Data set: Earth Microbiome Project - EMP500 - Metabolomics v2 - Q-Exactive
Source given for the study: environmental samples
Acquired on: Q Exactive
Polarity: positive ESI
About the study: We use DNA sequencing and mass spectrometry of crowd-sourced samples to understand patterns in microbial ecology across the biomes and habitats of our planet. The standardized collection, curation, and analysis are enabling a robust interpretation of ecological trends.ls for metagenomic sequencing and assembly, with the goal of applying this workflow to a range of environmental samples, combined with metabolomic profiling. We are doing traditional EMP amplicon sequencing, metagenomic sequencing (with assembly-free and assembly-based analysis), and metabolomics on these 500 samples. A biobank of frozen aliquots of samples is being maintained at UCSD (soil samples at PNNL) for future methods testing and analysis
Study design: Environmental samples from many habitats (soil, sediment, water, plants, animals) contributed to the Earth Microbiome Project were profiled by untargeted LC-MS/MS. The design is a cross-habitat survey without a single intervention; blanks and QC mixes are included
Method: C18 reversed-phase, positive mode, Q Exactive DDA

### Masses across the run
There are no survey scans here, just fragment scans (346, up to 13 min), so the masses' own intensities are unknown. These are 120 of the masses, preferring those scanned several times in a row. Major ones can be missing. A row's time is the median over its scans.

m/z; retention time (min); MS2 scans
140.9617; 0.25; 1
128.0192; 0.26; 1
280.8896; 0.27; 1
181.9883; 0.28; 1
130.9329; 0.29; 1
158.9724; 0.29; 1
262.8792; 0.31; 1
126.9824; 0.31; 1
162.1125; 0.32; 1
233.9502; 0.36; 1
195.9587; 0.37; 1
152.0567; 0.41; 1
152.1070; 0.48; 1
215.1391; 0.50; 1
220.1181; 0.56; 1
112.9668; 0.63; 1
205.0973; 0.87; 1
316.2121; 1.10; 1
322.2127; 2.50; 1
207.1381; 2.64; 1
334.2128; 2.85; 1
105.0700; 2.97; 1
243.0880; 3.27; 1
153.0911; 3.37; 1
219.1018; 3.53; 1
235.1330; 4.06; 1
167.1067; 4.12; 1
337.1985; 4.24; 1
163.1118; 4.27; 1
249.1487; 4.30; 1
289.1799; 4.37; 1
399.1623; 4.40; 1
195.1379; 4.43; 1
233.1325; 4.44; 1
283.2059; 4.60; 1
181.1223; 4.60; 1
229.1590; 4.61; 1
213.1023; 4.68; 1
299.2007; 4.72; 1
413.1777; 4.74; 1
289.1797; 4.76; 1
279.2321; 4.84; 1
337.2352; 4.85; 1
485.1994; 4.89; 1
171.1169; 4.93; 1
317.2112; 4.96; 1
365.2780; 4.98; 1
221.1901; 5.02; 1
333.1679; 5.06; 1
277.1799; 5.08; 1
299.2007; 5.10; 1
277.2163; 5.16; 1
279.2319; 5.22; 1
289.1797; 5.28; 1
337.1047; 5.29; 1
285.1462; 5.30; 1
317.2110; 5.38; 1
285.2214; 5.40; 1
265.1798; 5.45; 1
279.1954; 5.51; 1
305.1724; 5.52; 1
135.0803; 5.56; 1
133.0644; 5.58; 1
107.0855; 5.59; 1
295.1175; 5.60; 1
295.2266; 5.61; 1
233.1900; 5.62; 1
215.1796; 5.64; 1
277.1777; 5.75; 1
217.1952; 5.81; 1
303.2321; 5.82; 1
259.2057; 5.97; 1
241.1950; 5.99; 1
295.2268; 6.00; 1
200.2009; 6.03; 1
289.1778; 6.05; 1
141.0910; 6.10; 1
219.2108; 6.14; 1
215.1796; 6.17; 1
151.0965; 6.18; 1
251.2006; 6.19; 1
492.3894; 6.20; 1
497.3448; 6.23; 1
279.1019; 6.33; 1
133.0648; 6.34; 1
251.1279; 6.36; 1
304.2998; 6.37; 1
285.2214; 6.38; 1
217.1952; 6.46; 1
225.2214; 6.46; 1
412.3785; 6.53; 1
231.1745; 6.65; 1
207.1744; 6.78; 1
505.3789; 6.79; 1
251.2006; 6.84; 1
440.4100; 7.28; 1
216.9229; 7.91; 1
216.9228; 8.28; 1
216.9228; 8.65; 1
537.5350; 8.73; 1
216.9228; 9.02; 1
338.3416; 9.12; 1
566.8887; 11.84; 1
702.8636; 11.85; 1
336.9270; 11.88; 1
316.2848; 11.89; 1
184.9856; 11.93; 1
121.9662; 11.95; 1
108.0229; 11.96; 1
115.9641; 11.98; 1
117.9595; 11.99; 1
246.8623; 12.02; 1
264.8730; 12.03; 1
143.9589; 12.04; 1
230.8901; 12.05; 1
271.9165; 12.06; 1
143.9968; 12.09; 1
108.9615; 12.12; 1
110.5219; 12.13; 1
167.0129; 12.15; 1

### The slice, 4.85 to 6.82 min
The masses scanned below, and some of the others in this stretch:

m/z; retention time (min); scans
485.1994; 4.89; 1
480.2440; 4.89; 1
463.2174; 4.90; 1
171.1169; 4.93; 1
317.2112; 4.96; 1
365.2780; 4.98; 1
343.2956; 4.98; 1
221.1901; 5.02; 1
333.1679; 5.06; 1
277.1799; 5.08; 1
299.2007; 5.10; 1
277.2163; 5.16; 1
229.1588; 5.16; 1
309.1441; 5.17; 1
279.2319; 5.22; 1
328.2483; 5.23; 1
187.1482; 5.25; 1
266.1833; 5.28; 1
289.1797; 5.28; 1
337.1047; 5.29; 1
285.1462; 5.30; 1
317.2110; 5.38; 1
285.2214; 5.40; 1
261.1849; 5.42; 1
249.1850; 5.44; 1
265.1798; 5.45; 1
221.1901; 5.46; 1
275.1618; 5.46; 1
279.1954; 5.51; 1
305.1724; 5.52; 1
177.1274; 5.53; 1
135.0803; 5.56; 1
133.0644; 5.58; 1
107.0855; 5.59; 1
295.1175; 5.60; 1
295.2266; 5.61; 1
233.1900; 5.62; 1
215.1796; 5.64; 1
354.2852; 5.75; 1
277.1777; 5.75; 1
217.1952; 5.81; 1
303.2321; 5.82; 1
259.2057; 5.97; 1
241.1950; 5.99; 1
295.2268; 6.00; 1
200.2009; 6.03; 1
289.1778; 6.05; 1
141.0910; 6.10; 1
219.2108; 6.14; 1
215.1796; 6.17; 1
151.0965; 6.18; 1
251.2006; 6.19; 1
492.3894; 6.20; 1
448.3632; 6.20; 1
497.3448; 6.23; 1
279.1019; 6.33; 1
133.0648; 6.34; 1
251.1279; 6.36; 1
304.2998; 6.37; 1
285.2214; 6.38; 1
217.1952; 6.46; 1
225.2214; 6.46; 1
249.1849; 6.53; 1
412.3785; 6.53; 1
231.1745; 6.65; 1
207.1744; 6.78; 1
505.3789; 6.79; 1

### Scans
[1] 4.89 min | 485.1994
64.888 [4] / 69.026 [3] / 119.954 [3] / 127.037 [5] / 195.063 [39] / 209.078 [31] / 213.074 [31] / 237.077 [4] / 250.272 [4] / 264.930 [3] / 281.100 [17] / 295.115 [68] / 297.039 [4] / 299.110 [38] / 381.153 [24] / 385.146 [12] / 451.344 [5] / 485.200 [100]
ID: Likely formula C21H34O11 ([M+Na]+, ion C21H34NaO11+).
Candidates for C21H34O11 [M+Na]+, with the chance of each: COC(=O)CC(C)OC(=O)CC(C)OC(=O)CC(C)OC(=O)CC(C)OC(=O)CC(C)O (in silico), p=0.23; none of these, p=0.77
Peak assignments: 485.200 precursor; 385.146 C16H26NaO9+; 381.153 C17H26NaO8+; 299.110 C12H20NaO7+; 295.115 C13H20NaO6+; 281.100 C12H18NaO6+; 213.074 C8H14NaO5+; 209.078 C9H14NaO4+; 195.063 C8H12NaO4+; 127.037 C4H8NaO3+

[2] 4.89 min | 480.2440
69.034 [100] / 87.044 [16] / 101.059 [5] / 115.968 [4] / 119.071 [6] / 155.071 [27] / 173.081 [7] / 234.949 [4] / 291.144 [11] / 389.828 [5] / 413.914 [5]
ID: Comes out with scan 1, and the two masses fit one molecule, C21H34O11, as [M+Na]+ there and [M+NH4]+ here. The ion is then C21H38NO11+.
Candidates for C21H34O11 [M+NH4]+, with the chance of each: COC(=O)CC(C)OC(=O)CC(C)OC(=O)CC(C)OC(=O)CC(C)OC(=O)CC(C)O (in silico), p=0.20; none of these, p=0.80
Peak assignments: 291.144 C13H23O7+; 173.081 C8H13O4+; 155.071 C8H11O3+; 119.071 C5H11O3+; 101.059 C5H9O2+; 87.044 C4H7O2+; 69.034 C4H5O+

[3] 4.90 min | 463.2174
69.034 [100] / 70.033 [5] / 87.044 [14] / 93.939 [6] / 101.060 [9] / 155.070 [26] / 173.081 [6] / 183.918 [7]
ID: Comes out with scan 1, and the two masses fit one molecule, C21H34O11, as [M+Na]+ there and [M+H]+ here. So this ion is probably C21H35O11+.
Peak assignments: 173.081 C8H13O4+; 155.070 C8H11O3+; 101.060 C5H9O2+; 87.044 C4H7O2+; 69.034 C4H5O+

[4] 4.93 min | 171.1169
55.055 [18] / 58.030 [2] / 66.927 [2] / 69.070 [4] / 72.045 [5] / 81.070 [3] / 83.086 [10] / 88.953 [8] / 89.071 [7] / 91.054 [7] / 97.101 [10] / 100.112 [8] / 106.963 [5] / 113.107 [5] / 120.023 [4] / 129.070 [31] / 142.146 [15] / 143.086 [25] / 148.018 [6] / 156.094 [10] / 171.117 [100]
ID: Best ion formula, uncertain: C13H15+.
Peak assignments: 171.117 precursor; 156.094 C12H12+•; 143.086 C11H11+ (C2H4 lost); 129.070 C10H9+ (C3H6 lost); 91.054 C7H7+ (C6H8 lost); 83.086 C6H11+ (C7H4 lost); 81.070 C6H9+ (C7H6 lost); 69.070 C5H9+; 55.055 C4H7+

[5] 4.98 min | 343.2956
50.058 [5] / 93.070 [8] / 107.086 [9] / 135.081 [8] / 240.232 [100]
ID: Ion formula C19H39N2O3+; adduct and structure open. Likely class: Carboxylic acids and derivatives.
Peak assignments: 240.232 C15H30NO+; 135.081 C9H11O+; 107.086 C8H11+; 93.070 C7H9+

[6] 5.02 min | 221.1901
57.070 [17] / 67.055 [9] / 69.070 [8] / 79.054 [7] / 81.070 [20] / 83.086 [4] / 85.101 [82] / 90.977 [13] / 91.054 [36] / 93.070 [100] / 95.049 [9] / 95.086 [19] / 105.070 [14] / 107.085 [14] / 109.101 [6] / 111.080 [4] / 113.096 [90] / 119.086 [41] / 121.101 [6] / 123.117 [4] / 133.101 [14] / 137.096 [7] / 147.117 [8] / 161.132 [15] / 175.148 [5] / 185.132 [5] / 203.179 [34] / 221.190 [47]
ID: Ion formula C15H25O+; adduct and structure open.
Peak assignments: 221.190 precursor; 203.179 C15H23+ (H2O lost); 175.148 C13H19+ (C2H6O lost); 161.132 C12H17+ (C3H8O lost); 147.117 C11H15+ (C4H10O lost); 137.096 C9H13O+ (C6H12 lost); 133.101 C10H13+ (C5H12O lost); 123.117 C9H15+ (C6H10O lost); 121.101 C9H13+; 119.086 C9H11+; 113.096 C7H13O+; 111.080 C7H11O+; 109.101 C8H13+; 107.085 C8H11+; 105.070 C8H9+; 95.086 C7H11+; 95.049 C6H7O+; 93.070 C7H9+; 91.054 C7H7+; 85.101 C6H13+; 83.086 C6H11+; 81.070 C6H9+; 79.054 C6H7+; 69.070 C5H9+; 67.055 C5H7+; 57.070 C4H9+

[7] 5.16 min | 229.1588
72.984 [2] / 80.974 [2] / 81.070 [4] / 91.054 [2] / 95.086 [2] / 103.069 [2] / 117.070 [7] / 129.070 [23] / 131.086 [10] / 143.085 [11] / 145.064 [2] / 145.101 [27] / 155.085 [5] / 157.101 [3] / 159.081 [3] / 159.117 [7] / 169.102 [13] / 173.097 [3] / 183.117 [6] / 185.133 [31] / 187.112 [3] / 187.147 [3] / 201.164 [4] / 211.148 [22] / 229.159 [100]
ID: Ion formula C16H21O+; adduct and structure open.
Peak assignments: 229.159 precursor; 211.148 C16H19+ (H2O lost); 201.164 C15H21+ (CO lost); 187.147 C14H19+ (C2H2O lost); 187.112 C13H15O+ (C3H6 lost); 185.133 C14H17+ (C2H4O lost); 183.117 C14H15+ (C2H6O lost); 173.097 C12H13O+ (C4H8 lost); 169.102 C13H13+ (C3H8O lost); 159.117 C12H15+ (C4H6O lost); 159.081 C11H11O+ (C5H10 lost); 157.101 C12H13+ (C4H8O lost); 155.085 C12H11+ (C4H10O lost); 145.101 C11H13+ (C5H8O lost); 145.064 C10H9O+ (C6H12 lost); 143.085 C11H11+ (C5H10O lost); 131.086 C10H11+ (C6H10O lost); 129.070 C10H9+; 117.070 C9H9+; 95.086 C7H11+; 91.054 C7H7+; 81.070 C6H9+

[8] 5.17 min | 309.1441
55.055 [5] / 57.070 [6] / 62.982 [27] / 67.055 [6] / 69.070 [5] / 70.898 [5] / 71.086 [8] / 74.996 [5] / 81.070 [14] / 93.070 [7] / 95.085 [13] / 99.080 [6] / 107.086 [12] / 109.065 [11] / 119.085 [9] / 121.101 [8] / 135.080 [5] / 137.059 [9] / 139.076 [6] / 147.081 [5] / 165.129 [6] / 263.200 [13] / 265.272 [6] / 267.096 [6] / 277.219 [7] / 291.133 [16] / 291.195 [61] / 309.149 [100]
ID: Losses from the precursor: H2O to 291.133, C3H6 to 267.096. Fragments with one fitting formula: 121.101 C9H13+, 109.065 C7H9O+, 107.086 C8H11+, 99.080 C6H11O+, 95.085 C7H11+, 93.070 C7H9+, 81.070 C6H9+, 71.086 C5H11+, 69.070 C5H9+, 67.055 C5H7+, 57.070 C4H9+.

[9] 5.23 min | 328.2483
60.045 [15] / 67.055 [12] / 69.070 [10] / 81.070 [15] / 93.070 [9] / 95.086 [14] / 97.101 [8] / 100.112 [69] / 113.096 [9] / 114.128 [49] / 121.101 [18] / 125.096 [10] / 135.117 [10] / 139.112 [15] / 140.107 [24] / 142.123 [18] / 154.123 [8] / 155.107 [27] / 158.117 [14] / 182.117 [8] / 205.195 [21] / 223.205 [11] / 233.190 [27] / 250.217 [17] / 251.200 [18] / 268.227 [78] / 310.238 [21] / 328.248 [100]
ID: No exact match. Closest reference: 8-hydroxy-8-(3-octyloxiran-2-yl)octanoic acid, CCCCCCCCC1OC1C(O)CCCCCCC(=O)O ([M+CH3CN+H]+ 356.2795), shifted by -28.0313 (-C2H4). 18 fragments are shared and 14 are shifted. Ion C18H34NO4+, neutral C16H30O4. Reads as C2H4 fewer (chain two carbons shorter). The scaffold is a hypothesis.
Peak assignments: 328.248 precursor; 310.238 C18H32NO3+ (H2O lost); 268.227 C16H30NO2+ (C2H4O2 lost); 251.200 C16H27O2+ (C2H7NO2 lost); 250.217 C16H28NO+ (C2H6O3 lost); 233.190 C16H25O+; 223.205 C15H27O+; 205.195 C15H25+; 182.117 C10H16NO2+; 158.117 C8H16NO2+; 155.107 C9H15O2+; 154.123 C9H16NO+; 142.123 C8H16NO+; 140.107 C8H14NO+; 139.112 C9H15O+; 135.117 C10H15+; 121.101 C9H13+; 114.128 C7H16N+; 113.096 C7H13O+; 97.101 C7H13+; 95.086 C7H11+; 93.070 C7H9+; 81.070 C6H9+; 69.070 C5H9+; 67.055 C5H7+; 60.045 C2H6NO+

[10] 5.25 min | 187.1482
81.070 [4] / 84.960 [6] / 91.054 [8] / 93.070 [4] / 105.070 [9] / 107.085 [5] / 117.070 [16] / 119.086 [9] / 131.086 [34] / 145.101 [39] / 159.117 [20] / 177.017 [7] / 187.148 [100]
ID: Ion formula C14H19+; adduct and structure open.
Peak assignments: 187.148 precursor; 159.117 C12H15+ (C2H4 lost); 145.101 C11H13+ (C3H6 lost); 131.086 C10H11+ (C4H8 lost); 119.086 C9H11+ (C5H8 lost); 117.070 C9H9+ (C5H10 lost); 107.085 C8H11+ (C6H8 lost); 105.070 C8H9+ (C6H10 lost); 93.070 C7H9+ (C7H10 lost); 91.054 C7H7+ (C7H12 lost); 81.070 C6H9+

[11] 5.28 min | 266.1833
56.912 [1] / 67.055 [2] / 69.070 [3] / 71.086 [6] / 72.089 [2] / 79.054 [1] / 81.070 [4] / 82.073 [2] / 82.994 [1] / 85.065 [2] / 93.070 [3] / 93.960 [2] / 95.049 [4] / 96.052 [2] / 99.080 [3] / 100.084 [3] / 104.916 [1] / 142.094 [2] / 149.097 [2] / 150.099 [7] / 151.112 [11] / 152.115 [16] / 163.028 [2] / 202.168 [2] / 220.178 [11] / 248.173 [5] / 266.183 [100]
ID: Best ion formula, uncertain: C16H25O3+. What was isolated is the M+1 isotope of that ion.

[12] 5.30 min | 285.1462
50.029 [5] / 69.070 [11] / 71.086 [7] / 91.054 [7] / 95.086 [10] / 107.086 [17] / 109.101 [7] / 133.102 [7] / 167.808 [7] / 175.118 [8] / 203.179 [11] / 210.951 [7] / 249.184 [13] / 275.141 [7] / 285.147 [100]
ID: Ion formula C16H22NaO3+; adduct and structure open. Another ion of the same compound would help confirm this.
Peak assignments: 285.147 precursor; 133.102 C10H13+; 109.101 C8H13+; 107.086 C8H11+; 95.086 C7H11+; 91.054 C7H7+; 71.086 C5H11+; 69.070 C5H9+

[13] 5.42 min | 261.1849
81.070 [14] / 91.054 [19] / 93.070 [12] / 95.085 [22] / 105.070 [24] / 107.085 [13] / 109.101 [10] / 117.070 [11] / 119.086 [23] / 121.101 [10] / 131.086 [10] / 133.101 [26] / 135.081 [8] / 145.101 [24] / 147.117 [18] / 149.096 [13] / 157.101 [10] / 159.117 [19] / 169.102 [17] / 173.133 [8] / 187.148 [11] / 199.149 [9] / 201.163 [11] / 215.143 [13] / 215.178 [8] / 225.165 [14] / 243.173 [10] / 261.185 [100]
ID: Ion formula C17H25O2+; adduct and structure open.
Peak assignments: 261.185 precursor; 243.173 C17H23O+ (H2O lost); 215.143 C15H19O+ (C2H6O lost); 201.163 C15H21+ (C2H4O2 lost); 199.149 C15H19+ (C2H6O2 lost); 187.148 C14H19+ (C3H6O2 lost); 173.133 C13H17+ (C4H8O2 lost); 159.117 C12H15+; 157.101 C12H13+; 149.096 C10H13O+; 147.117 C11H15+; 145.101 C11H13+; 135.081 C9H11O+; 133.101 C10H13+; 131.086 C10H11+; 121.101 C9H13+; 119.086 C9H11+; 117.070 C9H9+; 109.101 C8H13+; 107.085 C8H11+; 105.070 C8H9+; 95.085 C7H11+; 93.070 C7H9+; 91.054 C7H7+; 81.070 C6H9+

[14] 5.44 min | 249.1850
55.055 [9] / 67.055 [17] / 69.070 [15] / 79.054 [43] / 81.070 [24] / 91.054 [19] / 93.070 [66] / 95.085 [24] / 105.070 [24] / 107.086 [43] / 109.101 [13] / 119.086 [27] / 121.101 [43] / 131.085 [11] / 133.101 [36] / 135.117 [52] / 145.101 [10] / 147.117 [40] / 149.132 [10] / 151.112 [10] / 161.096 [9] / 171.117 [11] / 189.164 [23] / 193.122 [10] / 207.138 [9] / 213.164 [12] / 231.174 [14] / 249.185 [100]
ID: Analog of FA 20:4; mass difference -56.0626, -C4H8. (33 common, 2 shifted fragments) So [M+H]+ of C16H24O2. Most simply C4H8 fewer (shorter chain), position undetermined. The scaffold is a hypothesis.
Peak assignments: 249.185 precursor; 231.174 C16H23O+ (H2O lost); 193.122 C12H17O2+ (C4H8 lost); 189.164 C14H21+ (C2H4O2 lost); 171.117 C13H15+; 161.096 C11H13O+ (C5H12O lost); 151.112 C10H15O+ (C6H10O lost); 149.132 C11H17+; 147.117 C11H15+; 145.101 C11H13+; 135.117 C10H15+; 133.101 C10H13+; 131.085 C10H11+; 121.101 C9H13+; 119.086 C9H11+; 109.101 C8H13+; 107.086 C8H11+; 105.070 C8H9+; 95.085 C7H11+; 93.070 C7H9+; 91.054 C7H7+; 81.070 C6H9+; 79.054 C6H7+; 69.070 C5H9+; 67.055 C5H7+; 55.055 C4H7+

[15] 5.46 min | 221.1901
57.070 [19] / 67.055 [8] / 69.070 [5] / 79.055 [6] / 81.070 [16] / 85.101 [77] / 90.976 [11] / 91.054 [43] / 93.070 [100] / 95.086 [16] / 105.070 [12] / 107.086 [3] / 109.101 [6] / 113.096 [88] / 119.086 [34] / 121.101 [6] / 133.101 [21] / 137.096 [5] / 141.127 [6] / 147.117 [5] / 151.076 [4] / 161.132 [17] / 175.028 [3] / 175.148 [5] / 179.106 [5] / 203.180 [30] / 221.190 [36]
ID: Ion formula C15H25O+; adduct and structure open.
Peak assignments: 221.190 precursor; 203.180 C15H23+ (H2O lost); 175.148 C13H19+ (C2H6O lost); 161.132 C12H17+ (C3H8O lost); 147.117 C11H15+ (C4H10O lost); 141.127 C9H17O+ (C6H8 lost); 137.096 C9H13O+ (C6H12 lost); 133.101 C10H13+ (C5H12O lost); 121.101 C9H13+; 119.086 C9H11+; 113.096 C7H13O+; 109.101 C8H13+; 105.070 C8H9+; 95.086 C7H11+; 93.070 C7H9+; 91.054 C7H7+; 85.101 C6H13+; 81.070 C6H9+; 79.055 C6H7+; 69.070 C5H9+; 67.055 C5H7+; 57.070 C4H9+

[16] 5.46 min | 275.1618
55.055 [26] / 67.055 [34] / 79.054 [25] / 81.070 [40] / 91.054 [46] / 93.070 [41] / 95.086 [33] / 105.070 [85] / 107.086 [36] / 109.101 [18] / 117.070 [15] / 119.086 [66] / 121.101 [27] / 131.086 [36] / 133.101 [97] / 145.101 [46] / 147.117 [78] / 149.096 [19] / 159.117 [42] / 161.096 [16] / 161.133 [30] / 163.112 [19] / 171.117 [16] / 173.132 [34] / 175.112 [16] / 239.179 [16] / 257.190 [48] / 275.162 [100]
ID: Ion formula C15H24NaO3+; adduct and structure open. Another ion of the same compound would help confirm this.
Peak assignments: 275.162 precursor; 175.112 C12H15O+; 173.132 C13H17+; 171.117 C13H15+; 163.112 C11H15O+; 161.133 C12H17+; 161.096 C11H13O+; 159.117 C12H15+; 149.096 C10H13O+; 147.117 C11H15+; 145.101 C11H13+; 133.101 C10H13+; 131.086 C10H11+; 121.101 C9H13+; 119.086 C9H11+; 117.070 C9H9+; 109.101 C8H13+; 107.086 C8H11+; 105.070 C8H9+; 95.086 C7H11+; 93.070 C7H9+; 91.054 C7H7+; 81.070 C6H9+; 79.054 C6H7+; 67.055 C5H7+; 55.055 C4H7+

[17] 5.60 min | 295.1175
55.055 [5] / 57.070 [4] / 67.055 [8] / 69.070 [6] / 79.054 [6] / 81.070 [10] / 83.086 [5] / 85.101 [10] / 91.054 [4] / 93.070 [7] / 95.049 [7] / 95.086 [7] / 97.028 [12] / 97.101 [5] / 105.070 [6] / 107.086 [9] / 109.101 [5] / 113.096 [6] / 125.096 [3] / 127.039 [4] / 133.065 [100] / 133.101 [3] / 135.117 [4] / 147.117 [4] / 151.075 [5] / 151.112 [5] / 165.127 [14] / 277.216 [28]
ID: Ion formula C15H19O6+; adduct and structure open.
Peak assignments: 165.127 C11H17O+; 151.112 C10H15O+; 151.075 C9H11O2+; 147.117 C11H15+; 133.065 C9H9O+; 127.039 C6H7O3+; 113.096 C7H13O+; 109.101 C8H13+; 107.086 C8H11+; 105.070 C8H9+; 97.101 C7H13+; 97.028 C5H5O2+; 95.086 C7H11+; 95.049 C6H7O+; 93.070 C7H9+; 85.101 C6H13+; 83.086 C6H11+; 81.070 C6H9+; 79.054 C6H7+; 69.070 C5H9+; 67.055 C5H7+; 55.055 C4H7+

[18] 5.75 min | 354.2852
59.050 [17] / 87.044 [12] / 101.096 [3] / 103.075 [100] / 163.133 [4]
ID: Likely formula C17H36O6 ([M+NH4]+, ion C17H40NO6+).
Candidates for C17H36O6 [M+NH4]+, with the chance of each: CCCCOCCOCCOCOCCOCCOCCCC, p=0.42; none of these, p=0.58
Peak assignments: 103.075 C5H11O2+; 87.044 C4H7O2+; 59.050 C3H7O+

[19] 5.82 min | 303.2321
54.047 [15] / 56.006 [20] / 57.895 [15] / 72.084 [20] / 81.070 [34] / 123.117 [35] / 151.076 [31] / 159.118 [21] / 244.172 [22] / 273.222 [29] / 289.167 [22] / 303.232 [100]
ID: Ion formula C20H31O2+; adduct and structure open.
Peak assignments: 303.232 precursor; 273.222 C19H29O+ (CH2O lost); 159.118 C12H15+; 151.076 C9H11O2+; 123.117 C9H15+; 81.070 C6H9+

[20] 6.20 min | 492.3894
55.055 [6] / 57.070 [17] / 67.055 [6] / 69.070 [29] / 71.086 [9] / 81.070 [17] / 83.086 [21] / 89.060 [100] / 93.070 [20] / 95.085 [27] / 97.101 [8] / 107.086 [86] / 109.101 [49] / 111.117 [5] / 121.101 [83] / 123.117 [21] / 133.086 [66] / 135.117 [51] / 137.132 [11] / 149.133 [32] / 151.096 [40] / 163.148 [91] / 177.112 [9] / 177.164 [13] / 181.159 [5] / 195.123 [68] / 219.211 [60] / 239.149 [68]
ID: Likely formula C26H50O7 ([M+NH4]+, ion C26H54NO7+).
Peak assignments: 239.149 C10H23O6+; 219.211 C16H27+; 195.123 C8H19O5+; 181.159 C12H21O+; 177.164 C13H21+; 163.148 C12H19+; 151.096 C6H15O4+; 149.133 C11H17+; 137.132 C10H17+; 135.117 C10H15+; 123.117 C9H15+; 121.101 C9H13+; 111.117 C8H15+; 109.101 C8H13+; 107.086 C8H11+; 97.101 C7H13+; 95.085 C7H11+; 93.070 C7H9+; 83.086 C6H11+; 81.070 C6H9+; 71.086 C5H11+; 69.070 C5H9+; 67.055 C5H7+; 57.070 C4H9+; 55.055 C4H7+

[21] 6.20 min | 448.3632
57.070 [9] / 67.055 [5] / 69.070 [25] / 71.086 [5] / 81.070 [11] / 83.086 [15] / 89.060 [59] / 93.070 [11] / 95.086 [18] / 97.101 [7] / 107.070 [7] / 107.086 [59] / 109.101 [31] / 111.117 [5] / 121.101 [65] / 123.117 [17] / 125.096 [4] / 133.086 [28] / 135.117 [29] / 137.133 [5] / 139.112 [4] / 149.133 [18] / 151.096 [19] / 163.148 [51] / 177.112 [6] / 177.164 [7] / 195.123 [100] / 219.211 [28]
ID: Likely formula C24H46O6 ([M+NH4]+, ion C24H50NO6+).
Peak assignments: 219.211 C16H27+; 195.123 C8H19O5+; 177.164 C13H21+; 163.148 C12H19+; 151.096 C6H15O4+; 149.133 C11H17+; 139.112 C9H15O+; 137.133 C10H17+; 135.117 C10H15+; 125.096 C8H13O+; 123.117 C9H15+; 121.101 C9H13+; 111.117 C8H15+; 109.101 C8H13+; 107.086 C8H11+; 107.070 C4H11O3+; 97.101 C7H13+; 95.086 C7H11+; 93.070 C7H9+; 83.086 C6H11+; 81.070 C6H9+; 71.086 C5H11+; 69.070 C5H9+; 67.055 C5H7+; 57.070 C4H9+

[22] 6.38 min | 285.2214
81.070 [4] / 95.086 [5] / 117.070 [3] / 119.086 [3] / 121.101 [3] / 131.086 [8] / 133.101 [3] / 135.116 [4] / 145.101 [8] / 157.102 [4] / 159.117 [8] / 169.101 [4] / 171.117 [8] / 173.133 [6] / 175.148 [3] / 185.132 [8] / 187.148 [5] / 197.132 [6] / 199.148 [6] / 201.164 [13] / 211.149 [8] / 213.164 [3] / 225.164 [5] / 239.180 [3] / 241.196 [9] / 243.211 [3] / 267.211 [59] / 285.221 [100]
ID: Tentatively the lipid FA 20:5 (C20H30O2, [M+H-H2O]+).
Peak assignments: 285.221 precursor; 267.211 C20H27+ (H2O lost); 243.211 C18H27+ (C2H2O lost); 241.196 C18H25+ (C2H4O lost); 239.180 C18H23+ (C2H6O lost); 225.164 C17H21+ (C3H8O lost); 213.164 C16H21+ (C4H8O lost); 211.149 C16H19+ (C4H10O lost); 201.164 C15H21+ (C5H8O lost); 199.148 C15H19+ (C5H10O lost); 197.132 C15H17+ (C5H12O lost); 187.148 C14H19+ (C6H10O lost); 185.132 C14H17+; 175.148 C13H19+; 173.133 C13H17+; 171.117 C13H15+; 169.101 C13H13+; 159.117 C12H15+; 157.102 C12H13+; 145.101 C11H13+; 135.116 C10H15+; 133.101 C10H13+; 131.086 C10H11+; 121.101 C9H13+; 119.086 C9H11+; 117.070 C9H9+; 95.086 C7H11+; 81.070 C6H9+

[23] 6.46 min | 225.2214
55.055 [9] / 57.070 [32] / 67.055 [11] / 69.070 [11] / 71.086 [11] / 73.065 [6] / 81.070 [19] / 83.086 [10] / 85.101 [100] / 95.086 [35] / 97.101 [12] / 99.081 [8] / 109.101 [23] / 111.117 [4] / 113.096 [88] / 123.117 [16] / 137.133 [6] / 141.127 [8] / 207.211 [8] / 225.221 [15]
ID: Ion formula C15H29O+; adduct and structure open.
Peak assignments: 225.221 precursor; 207.211 C15H27+ (H2O lost); 141.127 C9H17O+ (C6H12 lost); 137.133 C10H17+ (C5H12O lost); 123.117 C9H15+; 113.096 C7H13O+; 111.117 C8H15+; 109.101 C8H13+; 99.081 C6H11O+; 97.101 C7H13+; 95.086 C7H11+; 85.101 C6H13+; 83.086 C6H11+; 81.070 C6H9+; 73.065 C4H9O+; 71.086 C5H11+; 69.070 C5H9+; 67.055 C5H7+; 57.070 C4H9+; 55.055 C4H7+

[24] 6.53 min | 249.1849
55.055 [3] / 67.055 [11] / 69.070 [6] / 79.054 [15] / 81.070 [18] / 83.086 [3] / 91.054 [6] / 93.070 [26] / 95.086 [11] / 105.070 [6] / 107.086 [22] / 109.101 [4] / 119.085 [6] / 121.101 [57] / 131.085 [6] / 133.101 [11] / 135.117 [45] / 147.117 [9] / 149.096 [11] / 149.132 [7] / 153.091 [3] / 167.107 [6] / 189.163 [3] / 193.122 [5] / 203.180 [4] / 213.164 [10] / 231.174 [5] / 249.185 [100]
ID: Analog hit: FA 18:3;O | [M+H-H2O]+ | delta -28.0313 | -C2H4. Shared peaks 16, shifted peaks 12. Ion formula C16H25O2+. The link is tentative.
Peak assignments: 249.185 precursor; 231.174 C16H23O+ (H2O lost); 213.164 C16H21+ (2 H2O lost); 203.180 C15H23+ (CH2O2 lost); 193.122 C12H17O2+ (C4H8 lost); 189.163 C14H21+ (C2H4O2 lost); 167.107 C10H15O2+ (C6H10 lost); 153.091 C9H13O2+ (C7H12 lost); 149.132 C11H17+; 149.096 C10H13O+; 147.117 C11H15+; 135.117 C10H15+; 133.101 C10H13+; 131.085 C10H11+; 121.101 C9H13+; 119.085 C9H11+; 109.101 C8H13+; 107.086 C8H11+; 105.070 C8H9+; 95.086 C7H11+; 93.070 C7H9+; 91.054 C7H7+; 83.086 C6H11+; 81.070 C6H9+; 79.054 C6H7+; 69.070 C5H9+; 67.055 C5H7+; 55.055 C4H7+

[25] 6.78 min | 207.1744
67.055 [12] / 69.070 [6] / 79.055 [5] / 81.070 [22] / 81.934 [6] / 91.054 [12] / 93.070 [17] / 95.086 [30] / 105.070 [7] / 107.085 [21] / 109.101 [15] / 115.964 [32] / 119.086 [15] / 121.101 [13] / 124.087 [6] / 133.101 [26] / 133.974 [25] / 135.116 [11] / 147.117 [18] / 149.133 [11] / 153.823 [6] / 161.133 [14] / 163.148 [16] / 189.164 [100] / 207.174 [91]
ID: Ion formula C14H23O+; adduct and structure open.
Peak assignments: 207.174 precursor; 189.164 C14H21+ (H2O lost); 163.148 C12H19+ (C2H4O lost); 161.133 C12H17+ (C2H6O lost); 149.133 C11H17+ (C3H6O lost); 147.117 C11H15+ (C3H8O lost); 135.116 C10H15+ (C4H8O lost); 133.101 C10H13+ (C4H10O lost); 121.101 C9H13+ (C5H10O lost); 119.086 C9H11+ (C5H12O lost); 109.101 C8H13+ (C6H10O lost); 107.085 C8H11+; 105.070 C8H9+; 95.086 C7H11+; 93.070 C7H9+; 91.054 C7H7+; 81.070 C6H9+; 79.055 C6H7+; 69.070 C5H9+; 67.055 C5H7+

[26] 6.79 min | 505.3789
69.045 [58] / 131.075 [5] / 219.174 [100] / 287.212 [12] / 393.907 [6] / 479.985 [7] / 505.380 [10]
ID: Ion formula C33H49N2O2+; adduct and structure open.
Peak assignments: 505.380 precursor; 287.212 C18H27N2O+; 219.174 C15H23O+; 69.045 C3H5N2+

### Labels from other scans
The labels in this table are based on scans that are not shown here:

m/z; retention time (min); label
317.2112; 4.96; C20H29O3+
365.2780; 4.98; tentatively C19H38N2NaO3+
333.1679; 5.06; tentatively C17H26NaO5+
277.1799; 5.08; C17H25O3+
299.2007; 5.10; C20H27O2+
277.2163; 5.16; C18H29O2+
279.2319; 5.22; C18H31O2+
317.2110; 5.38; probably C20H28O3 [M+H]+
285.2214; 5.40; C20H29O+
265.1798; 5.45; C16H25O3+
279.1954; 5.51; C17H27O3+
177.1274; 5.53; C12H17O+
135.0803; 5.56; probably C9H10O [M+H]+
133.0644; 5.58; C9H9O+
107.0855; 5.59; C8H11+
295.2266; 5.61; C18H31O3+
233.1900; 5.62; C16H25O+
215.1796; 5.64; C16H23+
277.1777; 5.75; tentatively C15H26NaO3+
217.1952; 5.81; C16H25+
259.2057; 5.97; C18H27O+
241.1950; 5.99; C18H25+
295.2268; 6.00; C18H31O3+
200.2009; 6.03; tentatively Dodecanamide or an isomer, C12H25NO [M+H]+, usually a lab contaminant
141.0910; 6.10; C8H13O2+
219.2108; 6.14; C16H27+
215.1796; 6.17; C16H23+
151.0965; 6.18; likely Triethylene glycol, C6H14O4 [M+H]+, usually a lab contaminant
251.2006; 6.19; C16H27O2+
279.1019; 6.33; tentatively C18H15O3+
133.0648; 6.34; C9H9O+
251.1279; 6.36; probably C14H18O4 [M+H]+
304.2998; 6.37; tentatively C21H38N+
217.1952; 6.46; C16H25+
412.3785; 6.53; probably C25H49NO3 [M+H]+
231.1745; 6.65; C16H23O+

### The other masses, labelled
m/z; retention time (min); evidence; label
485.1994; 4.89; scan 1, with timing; probably [M+Na]+ of the molecule that gives 480.2440 (C21H34O11)
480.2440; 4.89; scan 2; probably C21H34O11 [M+NH4]+
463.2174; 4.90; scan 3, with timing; probably [M+H]+ of the molecule that gives 480.2440 (C21H34O11)
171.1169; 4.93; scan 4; tentatively C13H15+
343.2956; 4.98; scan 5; C19H39N2O3+
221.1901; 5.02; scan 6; C15H25O+
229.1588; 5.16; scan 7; C16H21O+
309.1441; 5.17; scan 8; unknown
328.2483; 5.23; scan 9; probably C16H30O4 [M+CH3CN+H]+
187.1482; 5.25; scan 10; C14H19+
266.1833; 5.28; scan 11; perhaps an isotope peak of C16H25O3+
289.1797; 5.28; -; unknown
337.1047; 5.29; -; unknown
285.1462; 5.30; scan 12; probably C16H22NaO3+
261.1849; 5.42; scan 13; C17H25O2+
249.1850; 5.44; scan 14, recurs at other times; probably C16H24O2 [M+H]+ (perhaps background, or a peak's tail)
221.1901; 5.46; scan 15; C15H25O+
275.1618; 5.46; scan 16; probably C15H24NaO3+
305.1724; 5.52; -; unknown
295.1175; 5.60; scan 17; C15H19O6+
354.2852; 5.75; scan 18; probably C17H36O6 [M+NH4]+
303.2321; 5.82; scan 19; C20H31O2+
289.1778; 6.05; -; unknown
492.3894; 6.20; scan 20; probably C26H50O7 [M+NH4]+
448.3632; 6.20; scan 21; probably C24H46O6 [M+NH4]+
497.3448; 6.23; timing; probably [M+Na]+ of the molecule that gives 492.3894 (C26H50O7)
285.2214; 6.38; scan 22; tentatively FA 20:5, C20H30O2 [M+H-H2O]+
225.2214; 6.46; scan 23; C15H29O+
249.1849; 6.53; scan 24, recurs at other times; C16H25O2+ (perhaps background, or a peak's tail)
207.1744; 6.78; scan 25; C14H23O+
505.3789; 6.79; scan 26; C33H49N2O2+

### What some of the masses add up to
- At 4.89 min, 3 masses probably come from one molecule, C21H34O11: 480.2440 [M+NH4]+, 463.2174 [M+H]+ and 485.1994 [M+Na]+.
- At 6.20 min, 2 masses probably come from one molecule, C26H50O7: 492.3894 [M+NH4]+ and 497.3448 [M+Na]+.